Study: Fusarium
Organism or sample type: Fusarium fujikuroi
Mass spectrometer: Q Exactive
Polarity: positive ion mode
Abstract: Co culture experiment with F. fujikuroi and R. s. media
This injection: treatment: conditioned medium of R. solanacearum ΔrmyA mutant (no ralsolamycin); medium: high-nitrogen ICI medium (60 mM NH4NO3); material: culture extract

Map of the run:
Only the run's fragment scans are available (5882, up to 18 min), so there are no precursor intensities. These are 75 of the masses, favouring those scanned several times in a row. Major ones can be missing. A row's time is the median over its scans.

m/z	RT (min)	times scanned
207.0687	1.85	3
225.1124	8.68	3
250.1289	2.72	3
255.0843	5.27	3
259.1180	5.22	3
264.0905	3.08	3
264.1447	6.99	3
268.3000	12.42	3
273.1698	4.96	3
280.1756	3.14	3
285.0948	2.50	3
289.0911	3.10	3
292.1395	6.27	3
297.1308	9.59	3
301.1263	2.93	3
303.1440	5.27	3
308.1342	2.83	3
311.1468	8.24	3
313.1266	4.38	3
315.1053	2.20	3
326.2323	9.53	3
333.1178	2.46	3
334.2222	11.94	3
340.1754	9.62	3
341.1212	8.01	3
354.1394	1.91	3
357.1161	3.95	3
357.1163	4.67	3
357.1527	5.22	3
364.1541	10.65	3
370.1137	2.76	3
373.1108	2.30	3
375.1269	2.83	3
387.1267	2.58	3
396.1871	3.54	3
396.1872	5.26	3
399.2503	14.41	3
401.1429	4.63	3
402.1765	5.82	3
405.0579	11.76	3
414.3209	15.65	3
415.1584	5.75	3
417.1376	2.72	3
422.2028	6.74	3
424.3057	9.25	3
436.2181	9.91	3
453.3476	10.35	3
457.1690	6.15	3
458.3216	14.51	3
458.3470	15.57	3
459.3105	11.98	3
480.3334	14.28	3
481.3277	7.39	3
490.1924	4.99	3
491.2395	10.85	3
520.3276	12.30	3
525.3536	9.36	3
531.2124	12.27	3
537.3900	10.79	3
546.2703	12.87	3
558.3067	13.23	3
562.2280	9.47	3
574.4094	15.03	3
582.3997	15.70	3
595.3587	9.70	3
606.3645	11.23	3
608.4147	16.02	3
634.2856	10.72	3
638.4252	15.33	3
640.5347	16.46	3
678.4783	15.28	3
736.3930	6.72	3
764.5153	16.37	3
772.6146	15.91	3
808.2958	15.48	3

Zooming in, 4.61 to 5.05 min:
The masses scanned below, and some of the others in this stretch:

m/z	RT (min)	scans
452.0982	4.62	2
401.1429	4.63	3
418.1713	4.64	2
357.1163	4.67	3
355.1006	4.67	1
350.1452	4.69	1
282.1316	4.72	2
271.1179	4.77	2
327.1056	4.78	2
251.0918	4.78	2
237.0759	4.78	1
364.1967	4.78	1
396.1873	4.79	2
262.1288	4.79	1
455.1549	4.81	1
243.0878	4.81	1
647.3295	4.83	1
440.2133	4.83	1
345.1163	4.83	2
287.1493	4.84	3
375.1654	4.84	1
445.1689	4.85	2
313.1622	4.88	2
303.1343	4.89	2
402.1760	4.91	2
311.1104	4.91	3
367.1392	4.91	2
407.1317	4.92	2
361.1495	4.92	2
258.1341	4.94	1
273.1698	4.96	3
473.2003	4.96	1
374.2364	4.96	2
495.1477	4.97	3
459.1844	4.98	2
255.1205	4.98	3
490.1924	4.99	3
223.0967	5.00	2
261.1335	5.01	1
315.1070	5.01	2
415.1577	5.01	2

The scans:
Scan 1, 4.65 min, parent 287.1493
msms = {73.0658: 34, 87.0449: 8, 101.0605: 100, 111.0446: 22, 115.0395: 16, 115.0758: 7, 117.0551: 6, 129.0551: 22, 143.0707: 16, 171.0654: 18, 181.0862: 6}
Tentative formulas, best first: C14H23O6+, score 0.77. Top candidate: [M+H]+ of C14H22O6. If C14H23O6+: peaks explained: 181.0862 C10H13O3+, 171.0654 C8H11O4+, 129.0551 C6H9O3+, 117.0551 C5H9O3+, 115.0758 C6H11O2+, 115.0395 C5H7O3+, 111.0446 C6H7O2+, 101.0605 C5H9O2+, 87.0449 C4H7O2+, 73.0658 C4H9O+. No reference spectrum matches.

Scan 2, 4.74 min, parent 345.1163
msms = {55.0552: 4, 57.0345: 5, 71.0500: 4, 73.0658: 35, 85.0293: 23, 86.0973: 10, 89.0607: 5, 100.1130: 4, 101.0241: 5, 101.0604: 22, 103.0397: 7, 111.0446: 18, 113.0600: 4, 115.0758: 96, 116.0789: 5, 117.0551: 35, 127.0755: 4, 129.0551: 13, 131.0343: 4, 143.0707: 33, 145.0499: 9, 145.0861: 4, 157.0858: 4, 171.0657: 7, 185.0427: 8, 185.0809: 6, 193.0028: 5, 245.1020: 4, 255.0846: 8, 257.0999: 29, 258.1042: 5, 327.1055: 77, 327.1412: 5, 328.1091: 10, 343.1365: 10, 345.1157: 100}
Neutral losses: H2O to 327.1055. Low-mass fragments fit 117.0551 C5H9O3+, 103.0397 C4H7O3+, 101.0604 C5H9O2+, 101.0241 C4H5O3+, 89.0607 C4H9O2+, 86.0973 C5H12N+, 85.0293 C4H5O2+, 73.0658 C4H9O+, 57.0345 C3H5O+. Formula: undetermined. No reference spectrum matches.

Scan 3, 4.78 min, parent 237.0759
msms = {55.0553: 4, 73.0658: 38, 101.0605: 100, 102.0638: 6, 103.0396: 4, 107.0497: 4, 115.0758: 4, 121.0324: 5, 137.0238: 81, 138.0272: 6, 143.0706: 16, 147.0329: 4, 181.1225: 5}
Best ion formula, uncertain: C12H13O5+. (p = 0.71).
Peak formulas, by exact mass:
- 73.0658 C4H9O+ (C8H4O4 lost)
- 101.0605 C5H9O2+ (C7H4O3 lost)
- 103.0396 C4H7O3+ (C8H6O2 lost)
- 137.0238 C7H5O3+ (C5H8O2 lost)

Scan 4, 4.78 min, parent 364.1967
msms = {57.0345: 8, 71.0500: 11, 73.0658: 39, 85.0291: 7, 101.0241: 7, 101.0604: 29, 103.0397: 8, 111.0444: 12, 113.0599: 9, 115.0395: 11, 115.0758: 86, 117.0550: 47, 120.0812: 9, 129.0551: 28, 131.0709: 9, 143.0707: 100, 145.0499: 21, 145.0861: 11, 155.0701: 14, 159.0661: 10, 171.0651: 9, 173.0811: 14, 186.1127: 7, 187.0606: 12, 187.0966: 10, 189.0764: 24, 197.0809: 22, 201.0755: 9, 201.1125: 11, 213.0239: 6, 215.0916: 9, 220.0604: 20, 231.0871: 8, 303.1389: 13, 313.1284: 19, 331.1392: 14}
Tentative formulas, best first: C16H30NO8+, score 0.56. If C16H30NO8+: assigned ions: 231.0871 C10H15O6+, 215.0916 C10H15O5+, 201.1125 C10H17O4+, 201.0755 C9H13O5+, 197.0809 C10H13O4+, 189.0764 C8H13O5+, 187.0966 C9H15O4+, 187.0606 C8H11O5+, 186.1127 C9H16NO3+, 173.0811 C8H13O4+, 171.0651 C8H11O4+, 159.0661 C7H11O4+, 155.0701 C8H11O3+, 145.0861 C7H13O3+, 145.0499 C6H9O4+, 131.0709 C6H11O3+, 129.0551 C6H9O3+, 117.0550 C5H9O3+, 115.0758 C6H11O2+, 115.0395 C5H7O3+, 113.0599 C6H9O2+, 111.0444 C6H7O2+, 103.0397 C4H7O3+, 101.0604 C5H9O2+, 101.0241 C4H5O3+, 85.0291 C4H5O2+, 73.0658 C4H9O+, 71.0500 C4H7O+, 57.0345 C3H5O+. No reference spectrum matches.

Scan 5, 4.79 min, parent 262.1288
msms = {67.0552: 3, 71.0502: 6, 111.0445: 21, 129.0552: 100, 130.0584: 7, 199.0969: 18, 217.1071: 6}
Ion C11H20NO6+, likely [M+NH4]+ of C11H16O6; structure open. (p = 0.76).
Peak formulas, by exact mass:
- 71.0502 C4H7O+ (C7H13NO5 lost)
- 111.0445 C6H7O2+ (C5H13NO4 lost)
- 129.0552 C6H9O3+ (C5H11NO3 lost)
- 199.0969 C10H15O4+ (CH5NO2 lost)
- 217.1071 C10H17O5+ (CH3NO lost)

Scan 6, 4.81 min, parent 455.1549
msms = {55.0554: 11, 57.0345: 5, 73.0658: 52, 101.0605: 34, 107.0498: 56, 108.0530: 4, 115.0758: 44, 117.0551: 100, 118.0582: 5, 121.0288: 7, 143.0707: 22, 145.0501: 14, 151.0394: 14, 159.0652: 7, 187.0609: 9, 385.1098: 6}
Tentative formulas, best first: C21H27O11+, score 0.75. Top candidate: [M+H]+ of C21H26O11. If C21H27O11+: assigned product ions: 187.0609 C8H11O5+, 159.0652 C7H11O4+, 151.0394 C8H7O3+, 145.0501 C6H9O4+, 121.0288 C7H5O2+, 117.0551 C5H9O3+, 115.0758 C6H11O2+, 107.0498 C7H7O+, 101.0605 C5H9O2+, 73.0658 C4H9O+, 57.0345 C3H5O+, 55.0554 C4H7+. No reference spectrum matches.

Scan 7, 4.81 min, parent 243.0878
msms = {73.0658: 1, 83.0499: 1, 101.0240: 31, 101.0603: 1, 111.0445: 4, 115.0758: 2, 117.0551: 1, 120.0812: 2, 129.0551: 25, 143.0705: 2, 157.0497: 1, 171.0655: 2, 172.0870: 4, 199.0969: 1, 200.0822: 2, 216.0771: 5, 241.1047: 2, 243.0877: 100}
Neutral losses: HCN to 216.0771. Low-mass fragments fit 172.0870 C10H10N3+, 120.0812 C8H10N+, 101.0240 C4H5O3+. Tentative formulas, best first: C11H15O6+, score 0.10. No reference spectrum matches.

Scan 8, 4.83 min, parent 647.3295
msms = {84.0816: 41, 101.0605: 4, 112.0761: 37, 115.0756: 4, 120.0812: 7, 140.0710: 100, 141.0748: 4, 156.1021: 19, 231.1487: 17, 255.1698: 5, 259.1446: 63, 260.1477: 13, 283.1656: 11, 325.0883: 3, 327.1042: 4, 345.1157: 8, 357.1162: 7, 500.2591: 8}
Low-mass fragments fit 120.0812 C8H10N+, 84.0816 C5H10N+. Formula: undetermined. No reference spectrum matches.

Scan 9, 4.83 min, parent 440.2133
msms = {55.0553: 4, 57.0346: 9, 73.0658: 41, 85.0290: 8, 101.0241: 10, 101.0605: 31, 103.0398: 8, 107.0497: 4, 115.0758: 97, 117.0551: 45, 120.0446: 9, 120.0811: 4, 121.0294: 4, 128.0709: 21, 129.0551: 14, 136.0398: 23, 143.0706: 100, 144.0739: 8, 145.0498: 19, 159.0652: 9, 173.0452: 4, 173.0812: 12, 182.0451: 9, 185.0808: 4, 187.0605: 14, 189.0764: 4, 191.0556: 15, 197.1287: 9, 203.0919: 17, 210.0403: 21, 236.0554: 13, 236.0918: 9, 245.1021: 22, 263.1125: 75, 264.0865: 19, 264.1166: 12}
Low-mass fragments fit 117.0551 C5H9O3+, 103.0398 C4H7O3+, 101.0605 C5H9O2+, 101.0241 C4H5O3+, 85.0290 C4H5O2+, 73.0658 C4H9O+, 57.0346 C3H5O+. Tentative formulas, best first: C18H34NO11+, score 0.45. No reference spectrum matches.

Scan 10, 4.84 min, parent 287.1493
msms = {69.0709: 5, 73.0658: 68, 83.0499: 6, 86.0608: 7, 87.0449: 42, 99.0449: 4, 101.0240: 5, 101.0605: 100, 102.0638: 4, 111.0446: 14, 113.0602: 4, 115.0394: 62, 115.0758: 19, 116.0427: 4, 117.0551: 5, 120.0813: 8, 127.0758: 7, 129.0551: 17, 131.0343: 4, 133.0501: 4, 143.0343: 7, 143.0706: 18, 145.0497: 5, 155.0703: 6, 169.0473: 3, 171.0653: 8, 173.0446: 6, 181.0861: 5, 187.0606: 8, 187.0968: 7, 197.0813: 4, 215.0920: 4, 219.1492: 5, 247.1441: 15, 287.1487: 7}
Best ion formula, uncertain: C14H23O6+. The call may need more than this one scan. (p = 0.60).
Peak formulas, by exact mass:
- 69.0709 C5H9+
- 73.0658 C4H9O+
- 83.0499 C5H7O+
- 87.0449 C4H7O2+
- 101.0240 C4H5O3+ (C10H18O3 lost)
- 101.0605 C5H9O2+ (C9H14O4 lost)
- 111.0446 C6H7O2+ (C8H16O4 lost)
- 115.0394 C5H7O3+ (C9H16O3 lost)
- 115.0758 C6H11O2+ (C8H12O4 lost)
- 117.0551 C5H9O3+ (C9H14O3 lost)
- 127.0758 C7H11O2+ (C7H12O4 lost)
- 129.0551 C6H9O3+ (C8H14O3 lost)
- 143.0343 C6H7O4+ (C8H16O2 lost)
- 145.0497 C6H9O4+ (C8H14O2 lost)
- 155.0703 C8H11O3+ (C6H12O3 lost)
- 171.0653 C8H11O4+ (C6H12O2 lost)
- 173.0446 C7H9O5+ (C7H14O lost)
- 181.0861 C10H13O3+ (C4H10O3 lost)
- 187.0606 C8H11O5+ (C6H12O lost)
- 187.0968 C9H15O4+ (C5H8O2 lost)
- 197.0813 C10H13O4+ (C4H10O2 lost)
- 215.0920 C10H15O5+ (C4H8O lost)
- 287.1487 C14H23O6+ precursor
Structure candidates for C14H22O6 [M+H]+, most likely first:
- C=C(C)C(=O)OCCOCCOCCOC(=O)C(=C)C 0.35
- something else 0.65

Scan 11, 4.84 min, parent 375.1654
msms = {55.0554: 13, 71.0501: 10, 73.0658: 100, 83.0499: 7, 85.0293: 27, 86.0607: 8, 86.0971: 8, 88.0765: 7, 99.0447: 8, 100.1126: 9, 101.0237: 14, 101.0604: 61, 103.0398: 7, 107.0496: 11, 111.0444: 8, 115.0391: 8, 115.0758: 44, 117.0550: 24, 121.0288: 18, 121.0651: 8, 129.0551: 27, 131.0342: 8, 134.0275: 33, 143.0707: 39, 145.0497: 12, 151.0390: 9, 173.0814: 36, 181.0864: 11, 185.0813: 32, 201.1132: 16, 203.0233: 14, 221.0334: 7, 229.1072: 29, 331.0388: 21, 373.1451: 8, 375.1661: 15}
Neutral losses: C6H10O4 to 229.1072. Tentative formulas, best first: C17H27O9+, score 0.75; C18H23N4O5+, score 0.12. Top candidate: [M+H]+ of C17H26O9. If C17H27O9+: assigned ions: 229.1072 C11H17O5+, 201.1132 C10H17O4+, 185.0813 C9H13O4+, 181.0864 C10H13O3+, 173.0814 C8H13O4+, 151.0390 C8H7O3+, 145.0497 C6H9O4+, 131.0342 C5H7O4+, 129.0551 C6H9O3+, 121.0651 C8H9O+, 121.0288 C7H5O2+, 117.0550 C5H9O3+, 115.0758 C6H11O2+, 115.0391 C5H7O3+, 111.0444 C6H7O2+, 107.0496 C7H7O+, 103.0398 C4H7O3+, 101.0604 C5H9O2+, 101.0237 C4H5O3+, 99.0447 C5H7O2+, 85.0293 C4H5O2+, 83.0499 C5H7O+, 73.0658 C4H9O+, 71.0501 C4H7O+, 55.0554 C4H7+. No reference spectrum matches.

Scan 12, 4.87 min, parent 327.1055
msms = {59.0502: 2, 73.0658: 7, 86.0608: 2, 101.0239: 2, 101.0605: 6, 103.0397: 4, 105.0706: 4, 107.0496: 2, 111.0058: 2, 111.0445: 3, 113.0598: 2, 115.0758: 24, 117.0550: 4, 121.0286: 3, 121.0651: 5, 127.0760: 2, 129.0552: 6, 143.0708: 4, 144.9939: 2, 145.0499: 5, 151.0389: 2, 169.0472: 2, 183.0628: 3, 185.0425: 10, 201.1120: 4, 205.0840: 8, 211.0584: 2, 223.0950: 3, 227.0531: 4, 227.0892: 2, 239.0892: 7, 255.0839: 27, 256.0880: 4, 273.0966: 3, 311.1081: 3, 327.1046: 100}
Low-mass fragments fit 117.0550 C5H9O3+, 105.0706 C8H9+, 103.0397 C4H7O3+, 101.0605 C5H9O2+, 101.0239 C4H5O3+, 86.0608 C4H8NO+, 73.0658 C4H9O+, 59.0502 C3H7O+. Tentative formulas, best first: C13H20NaO8+, score 0.33. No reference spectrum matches.

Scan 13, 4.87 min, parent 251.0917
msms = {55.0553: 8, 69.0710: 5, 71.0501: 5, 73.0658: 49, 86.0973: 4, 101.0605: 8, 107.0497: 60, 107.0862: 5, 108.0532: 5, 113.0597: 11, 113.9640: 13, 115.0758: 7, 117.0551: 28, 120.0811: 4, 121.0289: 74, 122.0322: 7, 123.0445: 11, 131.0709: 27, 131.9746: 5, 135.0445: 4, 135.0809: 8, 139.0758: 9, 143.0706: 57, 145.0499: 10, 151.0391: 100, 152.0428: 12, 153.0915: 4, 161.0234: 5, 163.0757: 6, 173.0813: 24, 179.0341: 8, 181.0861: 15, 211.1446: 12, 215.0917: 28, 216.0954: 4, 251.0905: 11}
Best ion formula, uncertain: C13H15O5+. (p = 0.68).
Peak formulas, by exact mass:
- 55.0553 C4H7+ (C9H8O5 lost)
- 69.0710 C5H9+ (C8H6O5 lost)
- 71.0501 C4H7O+ (C9H8O4 lost)
- 73.0658 C4H9O+ (C9H6O4 lost)
- 101.0605 C5H9O2+ (C8H6O3 lost)
- 107.0497 C7H7O+ (C6H8O4 lost)
- 107.0862 C8H11+ (C5H4O5 lost)
- 113.0597 C6H9O2+ (C7H6O3 lost)
- 115.0758 C6H11O2+ (C7H4O3 lost)
- 117.0551 C5H9O3+ (C8H6O2 lost)
- 121.0289 C7H5O2+ (C6H10O3 lost)
- 123.0445 C7H7O2+ (C6H8O3 lost)
- 131.0709 C6H11O3+ (C7H4O2 lost)
- 135.0445 C8H7O2+ (C5H8O3 lost)
- 135.0809 C9H11O+ (C4H4O4 lost)
- 139.0758 C8H11O2+ (C5H4O3 lost)
- 145.0499 C6H9O4+ (C7H6O lost)
- 151.0391 C8H7O3+ (C5H8O2 lost)
- 153.0915 C9H13O2+ (C4H2O3 lost)
- 161.0234 C9H5O3+ (C4H10O2 lost)
- 163.0757 C10H11O2+ (C3H4O3 lost)
- 179.0341 C9H7O4+ (C4H8O lost)
- 181.0861 C10H13O3+ (C3H2O2 lost)
- 251.0905 C13H15O5+ precursor

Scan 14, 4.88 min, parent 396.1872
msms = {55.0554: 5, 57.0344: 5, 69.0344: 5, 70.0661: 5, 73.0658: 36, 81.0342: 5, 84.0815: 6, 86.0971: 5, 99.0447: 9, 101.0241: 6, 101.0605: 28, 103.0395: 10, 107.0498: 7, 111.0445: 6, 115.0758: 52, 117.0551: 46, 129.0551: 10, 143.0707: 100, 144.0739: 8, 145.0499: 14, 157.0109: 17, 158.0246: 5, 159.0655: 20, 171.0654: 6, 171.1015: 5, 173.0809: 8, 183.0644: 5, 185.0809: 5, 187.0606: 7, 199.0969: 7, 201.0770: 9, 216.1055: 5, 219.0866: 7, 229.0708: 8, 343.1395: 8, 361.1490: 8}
Best ion formula, uncertain: C16H30NO10+. (p = 0.66).
Peak formulas, by exact mass:
- 55.0554 C4H7+
- 57.0344 C3H5O+
- 69.0344 C4H5O+
- 73.0658 C4H9O+
- 81.0342 C5H5O+
- 99.0447 C5H7O2+
- 101.0241 C4H5O3+
- 101.0605 C5H9O2+
- 103.0395 C4H7O3+
- 107.0498 C7H7O+
- 111.0445 C6H7O2+
- 115.0758 C6H11O2+
- 117.0551 C5H9O3+
- 129.0551 C6H9O3+
- 145.0499 C6H9O4+
- 159.0655 C7H11O4+
- 171.0654 C8H11O4+
- 171.1015 C9H15O3+
- 173.0809 C8H13O4+
- 185.0809 C9H13O4+
- 187.0606 C8H11O5+
- 199.0969 C10H15O4+ (C6H15NO6 lost)
- 201.0770 C9H13O5+ (C7H17NO5 lost)
- 219.0866 C9H15O6+ (C7H15NO4 lost)
- 343.1395 C16H23O8+ (2 H2O + NH3 lost)
- 361.1490 C16H25O9+ (H2O + NH3 lost)

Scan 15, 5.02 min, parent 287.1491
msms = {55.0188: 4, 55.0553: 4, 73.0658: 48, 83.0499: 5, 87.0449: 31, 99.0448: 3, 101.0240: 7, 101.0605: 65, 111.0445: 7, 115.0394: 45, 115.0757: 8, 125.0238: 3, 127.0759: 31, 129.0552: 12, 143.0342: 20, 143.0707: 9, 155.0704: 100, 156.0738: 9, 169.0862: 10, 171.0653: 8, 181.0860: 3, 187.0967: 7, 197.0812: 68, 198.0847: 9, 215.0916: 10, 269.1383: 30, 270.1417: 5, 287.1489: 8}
Best ion formula, uncertain: C14H23O6+. The call may need more than this one scan. (p = 0.64).
Peak formulas, by exact mass:
- 73.0658 C4H9O+
- 83.0499 C5H7O+
- 87.0449 C4H7O2+
- 101.0240 C4H5O3+ (C10H18O3 lost)
- 101.0605 C5H9O2+ (C9H14O4 lost)
- 111.0445 C6H7O2+ (C8H16O4 lost)
- 115.0394 C5H7O3+ (C9H16O3 lost)
- 115.0757 C6H11O2+ (C8H12O4 lost)
- 127.0759 C7H11O2+ (C7H12O4 lost)
- 129.0552 C6H9O3+ (C8H14O3 lost)
- 143.0342 C6H7O4+ (C8H16O2 lost)
- 155.0704 C8H11O3+ (C6H12O3 lost)
- 169.0862 C9H13O3+ (C5H10O3 lost)
- 171.0653 C8H11O4+ (C6H12O2 lost)
- 187.0967 C9H15O4+ (C5H8O2 lost)
- 197.0812 C10H13O4+ (C4H10O2 lost)
- 215.0916 C10H15O5+ (C4H8O lost)
- 269.1383 C14H21O5+ (H2O lost)
- 287.1489 C14H23O6+ precursor

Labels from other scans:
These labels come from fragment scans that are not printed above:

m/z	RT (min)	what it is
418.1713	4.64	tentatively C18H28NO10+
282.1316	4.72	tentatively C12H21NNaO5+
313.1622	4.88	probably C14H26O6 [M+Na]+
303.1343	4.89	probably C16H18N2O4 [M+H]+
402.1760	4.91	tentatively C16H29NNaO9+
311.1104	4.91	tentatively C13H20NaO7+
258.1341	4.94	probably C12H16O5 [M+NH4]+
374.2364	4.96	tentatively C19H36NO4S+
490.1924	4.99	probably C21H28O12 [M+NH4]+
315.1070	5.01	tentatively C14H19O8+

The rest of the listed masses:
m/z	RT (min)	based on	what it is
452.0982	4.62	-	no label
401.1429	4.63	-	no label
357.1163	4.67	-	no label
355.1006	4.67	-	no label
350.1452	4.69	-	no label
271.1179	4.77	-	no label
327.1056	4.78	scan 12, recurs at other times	no label (perhaps background, or a peak's tail)
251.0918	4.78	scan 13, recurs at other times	tentatively C13H15O5+ (perhaps background, or a peak's tail)
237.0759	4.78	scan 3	tentatively C12H13O5+
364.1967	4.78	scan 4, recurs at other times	no label (perhaps background, or a peak's tail)
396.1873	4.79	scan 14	tentatively C16H30NO10+
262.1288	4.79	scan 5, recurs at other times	probably C11H16O6 [M+NH4]+ (perhaps background, or a peak's tail)
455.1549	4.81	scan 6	no label
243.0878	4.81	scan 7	no label
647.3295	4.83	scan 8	no label
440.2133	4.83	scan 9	no label
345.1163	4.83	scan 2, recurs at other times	no label (perhaps background, or a peak's tail)
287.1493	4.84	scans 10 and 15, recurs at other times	tentatively C14H23O6+ (perhaps background, or a peak's tail)
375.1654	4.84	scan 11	no label
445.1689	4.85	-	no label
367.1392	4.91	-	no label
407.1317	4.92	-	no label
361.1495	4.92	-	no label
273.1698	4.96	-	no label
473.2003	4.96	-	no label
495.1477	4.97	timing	probably [M+Na]+ of the molecule that gives 490.1924 (C21H28O12)
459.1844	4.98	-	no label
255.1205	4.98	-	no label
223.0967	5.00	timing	probably [M+H-H2O]+ of the molecule that gives 258.1341 (C12H16O5)
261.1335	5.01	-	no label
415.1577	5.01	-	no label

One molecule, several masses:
- At 4.94 min, 2 masses probably come from one molecule, C12H16O5: 258.1341 [M+NH4]+ and 223.0967 [M+H-H2O]+.
- At 4.99 min, 2 masses probably come from one molecule, C21H28O12: 490.1924 [M+NH4]+ and 495.1477 [M+Na]+.